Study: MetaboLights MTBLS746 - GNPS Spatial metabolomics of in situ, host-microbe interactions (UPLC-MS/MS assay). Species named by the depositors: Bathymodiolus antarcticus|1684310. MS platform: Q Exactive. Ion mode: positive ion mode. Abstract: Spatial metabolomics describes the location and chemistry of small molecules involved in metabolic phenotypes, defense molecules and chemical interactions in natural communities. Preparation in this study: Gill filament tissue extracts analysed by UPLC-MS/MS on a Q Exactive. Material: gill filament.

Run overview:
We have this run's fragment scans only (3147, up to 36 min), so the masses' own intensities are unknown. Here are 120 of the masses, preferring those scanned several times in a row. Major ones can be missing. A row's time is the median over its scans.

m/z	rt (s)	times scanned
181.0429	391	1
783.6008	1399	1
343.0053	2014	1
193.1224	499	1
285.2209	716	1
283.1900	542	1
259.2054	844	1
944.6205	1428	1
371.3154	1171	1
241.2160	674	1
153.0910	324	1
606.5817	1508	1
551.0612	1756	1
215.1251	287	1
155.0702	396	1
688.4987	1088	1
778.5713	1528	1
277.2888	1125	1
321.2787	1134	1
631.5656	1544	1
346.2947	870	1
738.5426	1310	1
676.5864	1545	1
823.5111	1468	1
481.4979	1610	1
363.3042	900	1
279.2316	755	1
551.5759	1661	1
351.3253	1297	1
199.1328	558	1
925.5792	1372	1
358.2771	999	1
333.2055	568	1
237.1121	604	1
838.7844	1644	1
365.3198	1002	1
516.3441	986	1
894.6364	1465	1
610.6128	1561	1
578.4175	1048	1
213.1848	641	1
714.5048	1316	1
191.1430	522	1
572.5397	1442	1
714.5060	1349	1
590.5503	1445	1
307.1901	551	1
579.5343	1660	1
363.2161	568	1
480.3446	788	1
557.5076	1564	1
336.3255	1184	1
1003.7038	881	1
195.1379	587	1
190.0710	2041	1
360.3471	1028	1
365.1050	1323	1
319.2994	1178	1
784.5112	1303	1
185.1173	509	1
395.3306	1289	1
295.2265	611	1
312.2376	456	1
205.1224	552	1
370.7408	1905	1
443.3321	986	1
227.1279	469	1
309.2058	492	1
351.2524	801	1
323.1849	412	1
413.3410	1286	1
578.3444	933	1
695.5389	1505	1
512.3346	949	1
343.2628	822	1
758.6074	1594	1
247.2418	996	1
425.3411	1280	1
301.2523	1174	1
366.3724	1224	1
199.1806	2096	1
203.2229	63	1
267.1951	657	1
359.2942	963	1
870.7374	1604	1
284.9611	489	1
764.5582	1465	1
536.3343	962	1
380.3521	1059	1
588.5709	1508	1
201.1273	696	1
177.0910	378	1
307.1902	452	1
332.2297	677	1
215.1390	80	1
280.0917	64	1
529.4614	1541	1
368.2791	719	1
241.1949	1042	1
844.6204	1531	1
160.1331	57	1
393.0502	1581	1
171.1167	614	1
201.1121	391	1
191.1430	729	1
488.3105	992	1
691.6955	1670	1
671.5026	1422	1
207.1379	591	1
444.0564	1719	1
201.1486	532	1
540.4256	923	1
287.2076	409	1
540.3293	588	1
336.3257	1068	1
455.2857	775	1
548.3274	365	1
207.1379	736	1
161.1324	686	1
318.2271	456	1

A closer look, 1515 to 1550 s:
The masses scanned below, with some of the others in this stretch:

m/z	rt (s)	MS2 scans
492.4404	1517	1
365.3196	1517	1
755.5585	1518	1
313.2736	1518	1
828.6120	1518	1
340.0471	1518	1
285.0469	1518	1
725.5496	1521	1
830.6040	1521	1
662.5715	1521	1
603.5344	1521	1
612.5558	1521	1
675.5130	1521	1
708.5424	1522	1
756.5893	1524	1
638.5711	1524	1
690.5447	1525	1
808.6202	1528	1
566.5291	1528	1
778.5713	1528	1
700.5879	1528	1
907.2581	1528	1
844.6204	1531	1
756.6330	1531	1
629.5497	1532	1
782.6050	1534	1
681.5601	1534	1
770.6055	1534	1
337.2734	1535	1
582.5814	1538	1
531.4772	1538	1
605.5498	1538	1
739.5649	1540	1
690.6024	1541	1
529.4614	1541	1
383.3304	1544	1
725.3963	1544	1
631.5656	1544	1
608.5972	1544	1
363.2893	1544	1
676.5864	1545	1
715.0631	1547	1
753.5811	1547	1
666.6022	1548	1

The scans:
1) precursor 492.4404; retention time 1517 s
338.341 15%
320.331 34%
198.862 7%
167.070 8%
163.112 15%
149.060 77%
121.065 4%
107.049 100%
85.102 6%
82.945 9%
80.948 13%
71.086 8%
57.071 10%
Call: C31H58NO3+; most likely C31H54O3 as [M+NH4]+. No structure assigned. Estimated probability 0.99. Class: Fatty Acyls.
Ranked candidates for C31H54O3 [M+NH4]+: octadecyl 3-(3-tert-butyl-4-hydroxyphenyl)propanoate, CCCCCCCCCCCCCCCCCCOC(=O)CCc1ccc(O)c(C(C)(C)C)c1, p=15%; tetradecyl 3-(3,5-ditert-butyl-4-hydroxyphenyl)propanoate, CCCCCCCCCCCCCCOC(=O)CCc1cc(C(C)(C)C)c(O)c(C(C)(C)C)c1, p=15%; not listed, p=70%
Peak assignments: 57.071 = C4H9+; 71.086 = C5H11+; 85.102 = C6H13+; 107.049 = C7H7O+; 121.065 = C8H9O+; 149.060 = C9H9O2+; 163.112 = C11H15O+; 167.070 = C9H11O3+

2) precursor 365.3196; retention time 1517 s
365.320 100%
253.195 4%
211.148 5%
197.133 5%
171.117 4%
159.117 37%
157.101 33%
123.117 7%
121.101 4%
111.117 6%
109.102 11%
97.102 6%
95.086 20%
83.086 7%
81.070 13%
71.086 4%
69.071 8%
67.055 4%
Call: Tentative composition C27H41+. Estimated probability 0.78.
Peak assignments: 67.055 = C5H7+; 69.071 = C5H9+; 71.086 = C5H11+; 81.070 = C6H9+; 83.086 = C6H11+; 95.086 = C7H11+; 97.102 = C7H13+; 109.102 = C8H13+; 111.117 = C8H15+; 123.117 = C9H15+; 157.101 = C12H13+; 159.117 = C12H15+; 171.117 = C13H15+; 197.133 = C15H17+; 211.148 = C16H19+; 253.195 = C19H25+; 365.320 = C27H41+ precursor

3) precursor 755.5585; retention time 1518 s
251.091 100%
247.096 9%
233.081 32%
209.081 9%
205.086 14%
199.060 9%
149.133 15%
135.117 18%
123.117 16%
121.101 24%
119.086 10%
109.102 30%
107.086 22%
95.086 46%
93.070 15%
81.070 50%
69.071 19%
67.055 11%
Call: Formula candidates: C43H80O8P+ 0.72; C50H75O5+ 0.10. The first would be C43H79O8P as [M+H]+. If C43H80O8P+: fragments: 251.091 C13H15O5+, 247.096 C14H15O4+, 233.081 C13H13O4+, 209.081 C11H13O4+, 205.086 C12H13O3+, 199.060 C9H11O5+, 149.133 C11H17+, 135.117 C10H15+, 123.117 C9H15+, 119.086 C9H11+, 109.102 C8H13+, 107.086 C8H11+, 95.086 C7H11+, 93.070 C7H9+, 81.070 C6H9+, 69.071 C5H9+, 67.055 C5H7+. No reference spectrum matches.

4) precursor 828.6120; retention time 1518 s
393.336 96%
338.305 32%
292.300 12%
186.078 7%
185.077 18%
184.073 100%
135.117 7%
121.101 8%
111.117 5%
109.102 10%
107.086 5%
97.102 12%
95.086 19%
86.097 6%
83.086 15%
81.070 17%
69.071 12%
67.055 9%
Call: Low-mass fragments fit 135.117 C10H15+, 109.102 C8H13+, 107.086 C8H11+, 97.102 C7H13+, 95.086 C7H11+, 86.097 C5H12N+, 83.086 C6H11+, 81.070 C6H9+, 69.071 C5H9+, 67.055 C5H7+. Formula: undetermined. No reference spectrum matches.

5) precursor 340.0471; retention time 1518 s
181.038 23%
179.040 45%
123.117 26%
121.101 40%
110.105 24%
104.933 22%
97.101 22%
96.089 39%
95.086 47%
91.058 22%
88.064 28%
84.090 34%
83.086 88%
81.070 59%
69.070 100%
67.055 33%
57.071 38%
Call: Low-mass fragments fit 123.117 C9H15+, 97.101 C7H13+, 95.086 C7H11+, 83.086 C6H11+, 81.070 C6H9+, 69.070 C5H9+, 67.055 C5H7+. Formula: undetermined. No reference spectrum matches.

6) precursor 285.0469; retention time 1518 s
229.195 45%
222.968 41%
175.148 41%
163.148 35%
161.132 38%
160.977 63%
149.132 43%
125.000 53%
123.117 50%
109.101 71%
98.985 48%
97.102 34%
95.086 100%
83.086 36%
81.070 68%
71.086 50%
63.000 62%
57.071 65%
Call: Low-mass fragments fit 83.086 C6H11+, 81.070 C6H9+, 71.086 C5H11+. Formula: undetermined. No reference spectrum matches.

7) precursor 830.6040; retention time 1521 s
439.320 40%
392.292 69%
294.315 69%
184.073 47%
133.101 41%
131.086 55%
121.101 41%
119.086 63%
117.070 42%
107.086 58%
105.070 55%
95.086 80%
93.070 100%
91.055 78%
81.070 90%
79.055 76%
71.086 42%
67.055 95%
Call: Low-mass fragments fit 133.101 C10H13+, 131.086 C10H11+, 119.086 C9H11+, 117.070 C9H9+, 107.086 C8H11+, 105.070 C8H9+, 95.086 C7H11+, 93.070 C7H9+, 91.055 C7H7+, 81.070 C6H9+, 79.055 C6H7+, 71.086 C5H11+, 67.055 C5H7+. Formula: undetermined. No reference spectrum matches.

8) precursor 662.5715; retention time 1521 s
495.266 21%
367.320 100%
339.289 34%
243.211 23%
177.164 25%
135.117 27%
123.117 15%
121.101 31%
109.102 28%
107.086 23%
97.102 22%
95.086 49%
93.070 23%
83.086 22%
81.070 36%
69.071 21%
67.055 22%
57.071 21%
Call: C41H76NO5+; most likely C41H72O5 as [M+NH4]+. No structure assigned. Estimated probability 0.95. Class: Glycerolipids.
Peak assignments: 57.071 = C4H9+; 67.055 = C5H7+; 69.071 = C5H9+; 81.070 = C6H9+; 83.086 = C6H11+; 93.070 = C7H9+; 95.086 = C7H11+; 97.102 = C7H13+; 107.086 = C8H11+; 109.102 = C8H13+; 123.117 = C9H15+; 135.117 = C10H15+; 177.164 = C13H21+; 243.211 = C18H27+; 367.320 = C23H43O3+

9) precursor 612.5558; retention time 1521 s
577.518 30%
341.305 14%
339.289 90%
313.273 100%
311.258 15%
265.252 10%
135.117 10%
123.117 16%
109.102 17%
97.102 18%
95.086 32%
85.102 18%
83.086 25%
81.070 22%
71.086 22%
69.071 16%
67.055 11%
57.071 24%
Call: Fragments are those of a diacylglycerol. Mass fits DG 16:0_18:1, C37H70O5, as [M+NH4]+.
Peak assignments: 57.071 = C4H9+; 67.055 = C5H7+; 69.071 = C5H9+; 71.086 = C5H11+; 81.070 = C6H9+; 83.086 = C6H11+; 85.102 = C6H13+; 95.086 = C7H11+; 97.102 = C7H13+; 109.102 = C8H13+; 123.117 = C9H15+; 135.117 = C10H15+

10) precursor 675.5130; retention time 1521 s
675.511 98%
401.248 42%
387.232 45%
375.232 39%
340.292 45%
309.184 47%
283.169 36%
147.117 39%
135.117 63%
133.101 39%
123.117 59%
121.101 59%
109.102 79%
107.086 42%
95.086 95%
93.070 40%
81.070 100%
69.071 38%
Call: Low-mass fragments fit 147.117 C11H15+, 135.117 C10H15+, 133.101 C10H13+, 123.117 C9H15+, 109.102 C8H13+, 107.086 C8H11+, 95.086 C7H11+, 93.070 C7H9+, 81.070 C6H9+, 69.071 C5H9+. Formula candidates: C40H71N2O4S+ 0.09. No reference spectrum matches.

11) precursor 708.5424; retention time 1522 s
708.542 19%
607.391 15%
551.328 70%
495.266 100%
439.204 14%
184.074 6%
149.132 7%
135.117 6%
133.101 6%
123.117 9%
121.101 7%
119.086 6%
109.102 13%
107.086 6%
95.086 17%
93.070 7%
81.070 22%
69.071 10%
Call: Low-mass fragments fit 149.132 C11H17+, 135.117 C10H15+, 133.101 C10H13+, 123.117 C9H15+, 119.086 C9H11+, 109.102 C8H13+, 107.086 C8H11+, 95.086 C7H11+, 93.070 C7H9+, 81.070 C6H9+, 69.071 C5H9+. Formula: undetermined. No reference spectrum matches.

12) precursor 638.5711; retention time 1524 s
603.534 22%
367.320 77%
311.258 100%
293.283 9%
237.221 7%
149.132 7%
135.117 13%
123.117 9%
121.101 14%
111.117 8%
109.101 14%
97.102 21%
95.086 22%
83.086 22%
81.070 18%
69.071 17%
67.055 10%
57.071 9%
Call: Lipid: DG 16:1_20:1 (C39H72O5, [M+NH4]+).
Peak assignments: 57.071 = C4H9+; 67.055 = C5H7+; 69.071 = C5H9+; 81.070 = C6H9+; 83.086 = C6H11+; 95.086 = C7H11+; 97.102 = C7H13+; 109.101 = C8H13+; 111.117 = C8H15+; 123.117 = C9H15+; 135.117 = C10H15+; 149.132 = C11H17+; 237.221 = C16H29O+

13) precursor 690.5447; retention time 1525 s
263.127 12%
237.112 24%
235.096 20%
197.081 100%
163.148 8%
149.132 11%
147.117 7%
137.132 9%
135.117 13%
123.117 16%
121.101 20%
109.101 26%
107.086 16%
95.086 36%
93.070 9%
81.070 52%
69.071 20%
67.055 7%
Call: Low-mass fragments fit 163.148 C12H19+, 149.132 C11H17+, 147.117 C11H15+, 137.132 C10H17+, 135.117 C10H15+, 123.117 C9H15+, 109.101 C8H13+, 107.086 C8H11+, 95.086 C7H11+, 93.070 C7H9+, 81.070 C6H9+, 69.071 C5H9+, 67.055 C5H7+. Formula: undetermined. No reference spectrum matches.

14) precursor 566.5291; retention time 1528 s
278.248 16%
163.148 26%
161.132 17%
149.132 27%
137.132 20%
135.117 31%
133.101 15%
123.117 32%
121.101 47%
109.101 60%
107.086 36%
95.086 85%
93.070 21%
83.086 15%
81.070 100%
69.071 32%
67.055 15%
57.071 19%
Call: Formula candidates: C39H68NO+ 0.87. The first would be C39H67NO as [M+H]+. If C39H68NO+: fragments: 278.248 C18H32NO+, 163.148 C12H19+, 161.132 C12H17+, 149.132 C11H17+, 137.132 C10H17+, 135.117 C10H15+, 133.101 C10H13+, 123.117 C9H15+, 109.101 C8H13+, 107.086 C8H11+, 95.086 C7H11+, 93.070 C7H9+, 83.086 C6H11+, 81.070 C6H9+, 69.071 C5H9+, 67.055 C5H7+, 57.071 C4H9+. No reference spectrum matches.

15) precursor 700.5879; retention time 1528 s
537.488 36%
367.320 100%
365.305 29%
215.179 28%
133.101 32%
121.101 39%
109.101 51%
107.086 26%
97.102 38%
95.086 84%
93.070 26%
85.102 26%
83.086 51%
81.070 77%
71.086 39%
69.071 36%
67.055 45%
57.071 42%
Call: Low-mass fragments fit 133.101 C10H13+, 109.101 C8H13+, 107.086 C8H11+, 97.102 C7H13+, 95.086 C7H11+, 93.070 C7H9+, 85.102 C6H13+, 83.086 C6H11+, 81.070 C6H9+. Formula: undetermined. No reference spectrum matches.

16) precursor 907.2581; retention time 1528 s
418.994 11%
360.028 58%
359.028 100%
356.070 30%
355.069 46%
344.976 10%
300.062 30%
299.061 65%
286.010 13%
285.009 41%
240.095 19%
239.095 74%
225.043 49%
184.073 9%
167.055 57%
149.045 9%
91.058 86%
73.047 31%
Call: Reads as siloxane background ion. Estimated probability 0.95.

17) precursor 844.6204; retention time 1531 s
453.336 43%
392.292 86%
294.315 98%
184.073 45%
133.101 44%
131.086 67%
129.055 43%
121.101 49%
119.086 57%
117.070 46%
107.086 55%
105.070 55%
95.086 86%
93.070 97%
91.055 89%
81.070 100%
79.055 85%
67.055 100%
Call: Low-mass fragments fit 133.101 C10H13+, 131.086 C10H11+, 129.055 C6H9O3+, 119.086 C9H11+, 117.070 C9H9+, 107.086 C8H11+, 105.070 C8H9+, 95.086 C7H11+, 93.070 C7H9+, 91.055 C7H7+, 81.070 C6H9+, 79.055 C6H7+, 67.055 C5H7+. Formula: undetermined. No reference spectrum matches.

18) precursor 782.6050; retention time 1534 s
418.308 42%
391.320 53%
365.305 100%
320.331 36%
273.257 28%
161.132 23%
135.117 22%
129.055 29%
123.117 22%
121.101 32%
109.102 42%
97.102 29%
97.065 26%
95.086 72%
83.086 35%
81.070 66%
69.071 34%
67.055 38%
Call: The ion is C45H85NO7P+. Estimated probability 0.98. Class: Glycerophospholipids.
Peak assignments: 67.055 = C5H7+; 69.071 = C5H9+; 81.070 = C6H9+; 83.086 = C6H11+; 95.086 = C7H11+; 97.065 = C6H9O+; 97.102 = C7H13+; 109.102 = C8H13+; 123.117 = C9H15+; 129.055 = C6H9O3+; 135.117 = C10H15+; 161.132 = C12H17+; 273.257 = C20H33+; 320.331 = C22H42N+; 418.308 = C22H45NO4P+

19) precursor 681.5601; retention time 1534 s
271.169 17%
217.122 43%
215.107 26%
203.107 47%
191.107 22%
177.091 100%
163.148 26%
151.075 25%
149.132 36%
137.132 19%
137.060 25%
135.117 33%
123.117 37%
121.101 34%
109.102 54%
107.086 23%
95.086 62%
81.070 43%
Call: Tentative composition C48H73O2+. Estimated probability 0.55.
Ranked candidates for C48H72O2 [M+H]+: Plastoquinone 8, CC(C)=CCCC(C)=CCCC(C)=CCCC(C)=CCCC(C)=CCCC(C)=CCCC(C)=CCCC(C)=CCC1=CC(=O)C(C)=C(C)C1=O, p=21%; not listed, p=79%
Peak assignments: 81.070 = C6H9+; 95.086 = C7H11+; 107.086 = C8H11+; 109.102 = C8H13+; 123.117 = C9H15+; 135.117 = C10H15+; 137.060 = C8H9O2+; 137.132 = C10H17+; 149.132 = C11H17+; 151.075 = C9H11O2+; 163.148 = C12H19+; 177.091 = C11H13O2+; 191.107 = C12H15O2+; 203.107 = C13H15O2+; 215.107 = C14H15O2+; 217.122 = C14H17O2+

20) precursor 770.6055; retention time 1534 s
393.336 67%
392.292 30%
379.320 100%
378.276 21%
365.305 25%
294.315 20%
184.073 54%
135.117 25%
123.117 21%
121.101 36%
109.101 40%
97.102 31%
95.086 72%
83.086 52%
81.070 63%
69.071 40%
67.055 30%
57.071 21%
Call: Level 3: PC O-36:3 | C44H84NO7P | [M+H]+.
Peak assignments: 57.071 = C4H9+; 67.055 = C5H7+; 69.071 = C5H9+; 81.070 = C6H9+; 83.086 = C6H11+; 95.086 = C7H11+; 97.102 = C7H13+; 109.101 = C8H13+; 123.117 = C9H15+; 135.117 = C10H15+; 184.073 = C5H15NO4P+; 378.276 = C23H38O4+•; 392.292 = C24H40O4+•

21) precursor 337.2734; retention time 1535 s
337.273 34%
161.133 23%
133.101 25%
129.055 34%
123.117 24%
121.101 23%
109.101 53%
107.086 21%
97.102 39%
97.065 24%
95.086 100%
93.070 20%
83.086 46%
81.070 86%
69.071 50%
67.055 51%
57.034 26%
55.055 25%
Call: [M+H-H2O]+ of MG 18:2, C21H38O4. Estimated probability 0.91.
Peak assignments: 55.055 = C4H7+; 57.034 = C3H5O+; 67.055 = C5H7+; 69.071 = C5H9+; 81.070 = C6H9+; 83.086 = C6H11+; 93.070 = C7H9+; 95.086 = C7H11+; 97.065 = C6H9O+; 97.102 = C7H13+; 107.086 = C8H11+; 109.101 = C8H13+; 123.117 = C9H15+; 129.055 = C6H9O3+; 133.101 = C10H13+; 161.133 = C12H17+; 337.273 = C21H37O3+ precursor

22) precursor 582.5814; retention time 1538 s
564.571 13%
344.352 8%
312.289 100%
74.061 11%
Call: C37H76NO3+; most likely C37H75NO3 as [M+H]+. No structure assigned.

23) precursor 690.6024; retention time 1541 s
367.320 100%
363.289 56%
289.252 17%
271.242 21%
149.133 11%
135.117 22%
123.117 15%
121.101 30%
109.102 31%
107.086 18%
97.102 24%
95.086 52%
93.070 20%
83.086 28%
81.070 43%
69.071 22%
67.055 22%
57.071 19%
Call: diacylglycerol; DG 20:1_20:3; C43H76O5; [M+NH4]+.
Peak assignments: 57.071 = C4H9+; 67.055 = C5H7+; 69.071 = C5H9+; 81.070 = C6H9+; 83.086 = C6H11+; 93.070 = C7H9+; 95.086 = C7H11+; 97.102 = C7H13+; 107.086 = C8H11+; 109.102 = C8H13+; 123.117 = C9H15+; 135.117 = C10H15+; 149.133 = C11H17+; 271.242 = C20H31+

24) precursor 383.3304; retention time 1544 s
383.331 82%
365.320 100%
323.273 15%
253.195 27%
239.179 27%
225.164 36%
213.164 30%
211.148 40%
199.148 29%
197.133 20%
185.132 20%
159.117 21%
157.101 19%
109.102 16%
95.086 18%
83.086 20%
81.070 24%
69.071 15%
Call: The ion is C27H43O+. Estimated probability 1.00. Class: Steroids and steroid derivatives.
Ranked candidates: CC(C)CCCC(C)C1CC=C2C3=C(CCC21C)C1(C)CCC(O)CC1=CC3 as [M+H]+, p=8%; CC(C)CCCC(C)C1CCC2C3C(O)C=C4CC(O)CCC4(C)C3CC(O)C12C as [M+H-2H2O]+, p=6%; not listed, p=86%
Peak assignments: 69.071 = C5H9+; 81.070 = C6H9+; 83.086 = C6H11+; 95.086 = C7H11+; 109.102 = C8H13+; 157.101 = C12H13+; 159.117 = C12H15+; 185.132 = C14H17+; 197.133 = C15H17+; 199.148 = C15H19+; 211.148 = C16H19+; 213.164 = C16H21+; 225.164 = C17H21+; 239.179 = C18H23+; 253.195 = C19H25+; 323.273 = C24H35+ loss of C3H8O; 365.320 = C27H41+ loss of H2O; 383.331 = C27H43O+ precursor

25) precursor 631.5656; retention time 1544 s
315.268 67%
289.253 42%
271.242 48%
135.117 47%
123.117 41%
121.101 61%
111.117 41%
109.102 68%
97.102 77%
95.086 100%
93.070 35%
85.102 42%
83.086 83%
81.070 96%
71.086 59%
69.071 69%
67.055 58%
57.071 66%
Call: Tentative composition C41H75O4+. Estimated probability 0.88. Class: Glycerolipids.
Peak assignments: 57.071 = C4H9+; 67.055 = C5H7+; 69.071 = C5H9+; 71.086 = C5H11+; 81.070 = C6H9+; 83.086 = C6H11+; 85.102 = C6H13+; 93.070 = C7H9+; 95.086 = C7H11+; 97.102 = C7H13+; 109.102 = C8H13+; 111.117 = C8H15+; 123.117 = C9H15+; 135.117 = C10H15+; 289.253 = C20H33O+

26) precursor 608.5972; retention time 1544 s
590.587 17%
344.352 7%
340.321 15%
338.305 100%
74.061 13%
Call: C39H78NO3+; most likely C39H77NO3 as [M+H]+. No structure assigned.

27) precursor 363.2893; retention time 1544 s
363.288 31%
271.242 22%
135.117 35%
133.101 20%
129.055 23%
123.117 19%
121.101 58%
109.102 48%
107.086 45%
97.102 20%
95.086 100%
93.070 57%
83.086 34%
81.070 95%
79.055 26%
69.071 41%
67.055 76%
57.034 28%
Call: The ion is C23H39O3+. Estimated probability 1.00.
Peak assignments: 57.034 = C3H5O+; 67.055 = C5H7+; 69.071 = C5H9+; 79.055 = C6H7+; 81.070 = C6H9+; 83.086 = C6H11+; 93.070 = C7H9+; 95.086 = C7H11+; 97.102 = C7H13+; 107.086 = C8H11+; 109.102 = C8H13+; 123.117 = C9H15+; 129.055 = C6H9O3+; 133.101 = C10H13+; 135.117 = C10H15+; 363.288 = C23H39O3+ precursor

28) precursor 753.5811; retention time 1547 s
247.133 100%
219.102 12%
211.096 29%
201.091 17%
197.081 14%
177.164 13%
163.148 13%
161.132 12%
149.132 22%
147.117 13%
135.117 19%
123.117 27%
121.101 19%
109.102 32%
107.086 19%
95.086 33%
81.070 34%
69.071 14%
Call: Formula candidates: C51H77O4+ 0.53. The first would be C51H76O4 as [M+H]+. If C51H77O4+: peaks explained: 247.133 C15H19O3+, 219.102 C13H15O3+, 211.096 C11H15O4+, 201.091 C13H13O2+, 197.081 C10H13O4+, 177.164 C13H21+, 163.148 C12H19+, 161.132 C12H17+, 149.132 C11H17+, 147.117 C11H15+, 135.117 C10H15+, 123.117 C9H15+, 109.102 C8H13+, 107.086 C8H11+, 95.086 C7H11+, 81.070 C6H9+, 69.071 C5H9+. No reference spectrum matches.

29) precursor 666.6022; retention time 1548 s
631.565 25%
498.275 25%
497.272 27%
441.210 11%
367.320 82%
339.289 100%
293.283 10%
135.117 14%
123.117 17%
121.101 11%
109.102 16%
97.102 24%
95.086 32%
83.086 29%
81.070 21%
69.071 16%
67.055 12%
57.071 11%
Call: The fragments point to diacylglycerol: DG 18:1_20:1, C41H76O5, [M+NH4]+.
Peak assignments: 57.071 = C4H9+; 67.055 = C5H7+; 69.071 = C5H9+; 81.070 = C6H9+; 83.086 = C6H11+; 95.086 = C7H11+; 97.102 = C7H13+; 109.102 = C8H13+; 123.117 = C9H15+; 135.117 = C10H15+

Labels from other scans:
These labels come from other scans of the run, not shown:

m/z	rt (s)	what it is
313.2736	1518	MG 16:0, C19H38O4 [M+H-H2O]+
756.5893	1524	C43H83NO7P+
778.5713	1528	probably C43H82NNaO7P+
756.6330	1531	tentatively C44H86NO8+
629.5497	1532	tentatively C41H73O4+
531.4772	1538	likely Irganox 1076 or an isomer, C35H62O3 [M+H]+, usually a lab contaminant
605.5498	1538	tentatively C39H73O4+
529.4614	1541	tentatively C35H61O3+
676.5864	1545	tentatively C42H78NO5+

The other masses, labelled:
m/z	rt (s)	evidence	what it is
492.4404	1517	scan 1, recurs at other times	probably C31H54O3 [M+NH4]+ (perhaps background, or a peak's tail)
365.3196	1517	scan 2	tentatively C27H41+
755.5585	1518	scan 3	unassigned
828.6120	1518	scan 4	unassigned
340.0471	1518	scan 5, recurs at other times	unassigned (perhaps background, or a peak's tail)
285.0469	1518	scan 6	unassigned
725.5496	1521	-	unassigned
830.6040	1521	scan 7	unassigned
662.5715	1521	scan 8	probably C41H72O5 [M+NH4]+
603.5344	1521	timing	probably [M+H-H2O]+ of the molecule that gives 638.5711 (DG 16:1_20:1)
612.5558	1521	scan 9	DG 16:0_18:1, C37H70O5 [M+NH4]+
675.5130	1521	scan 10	unassigned
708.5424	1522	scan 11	unassigned
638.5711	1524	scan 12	DG 16:1_20:1, C39H72O5 [M+NH4]+
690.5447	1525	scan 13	unassigned
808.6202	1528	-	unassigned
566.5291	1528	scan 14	unassigned
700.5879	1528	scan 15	unassigned
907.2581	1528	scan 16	probably a siloxane background ion
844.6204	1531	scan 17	unassigned
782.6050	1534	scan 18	C45H85NO7P+
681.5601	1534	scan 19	tentatively C48H73O2+
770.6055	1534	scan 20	PC O-36:3, C44H84NO7P [M+H]+
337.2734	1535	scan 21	MG 18:2, C21H38O4 [M+H-H2O]+
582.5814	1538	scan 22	probably C37H75NO3 [M+H]+
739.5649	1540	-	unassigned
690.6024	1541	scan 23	DG 20:1_20:3, C43H76O5 [M+NH4]+
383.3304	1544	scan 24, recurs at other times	C27H43O+ (perhaps background, or a peak's tail)
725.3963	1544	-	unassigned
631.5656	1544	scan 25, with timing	probably [M+H-H2O]+ of the molecule that gives 666.6022 (DG 18:1_20:1)
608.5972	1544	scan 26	probably C39H77NO3 [M+H]+
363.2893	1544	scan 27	C23H39O3+
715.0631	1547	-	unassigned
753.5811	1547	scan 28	unassigned
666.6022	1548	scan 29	DG 18:1_20:1, C41H76O5 [M+NH4]+

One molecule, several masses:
- At 1524 s, 2 masses probably come from one molecule, DG 16:1_20:1 (C39H72O5): 638.5711 [M+NH4]+ and 603.5344 [M+H-H2O]+.
- At 1548 s, 2 masses probably come from one molecule, DG 18:1_20:1 (C41H76O5): 666.6022 [M+NH4]+ and 631.5656 [M+H-H2O]+.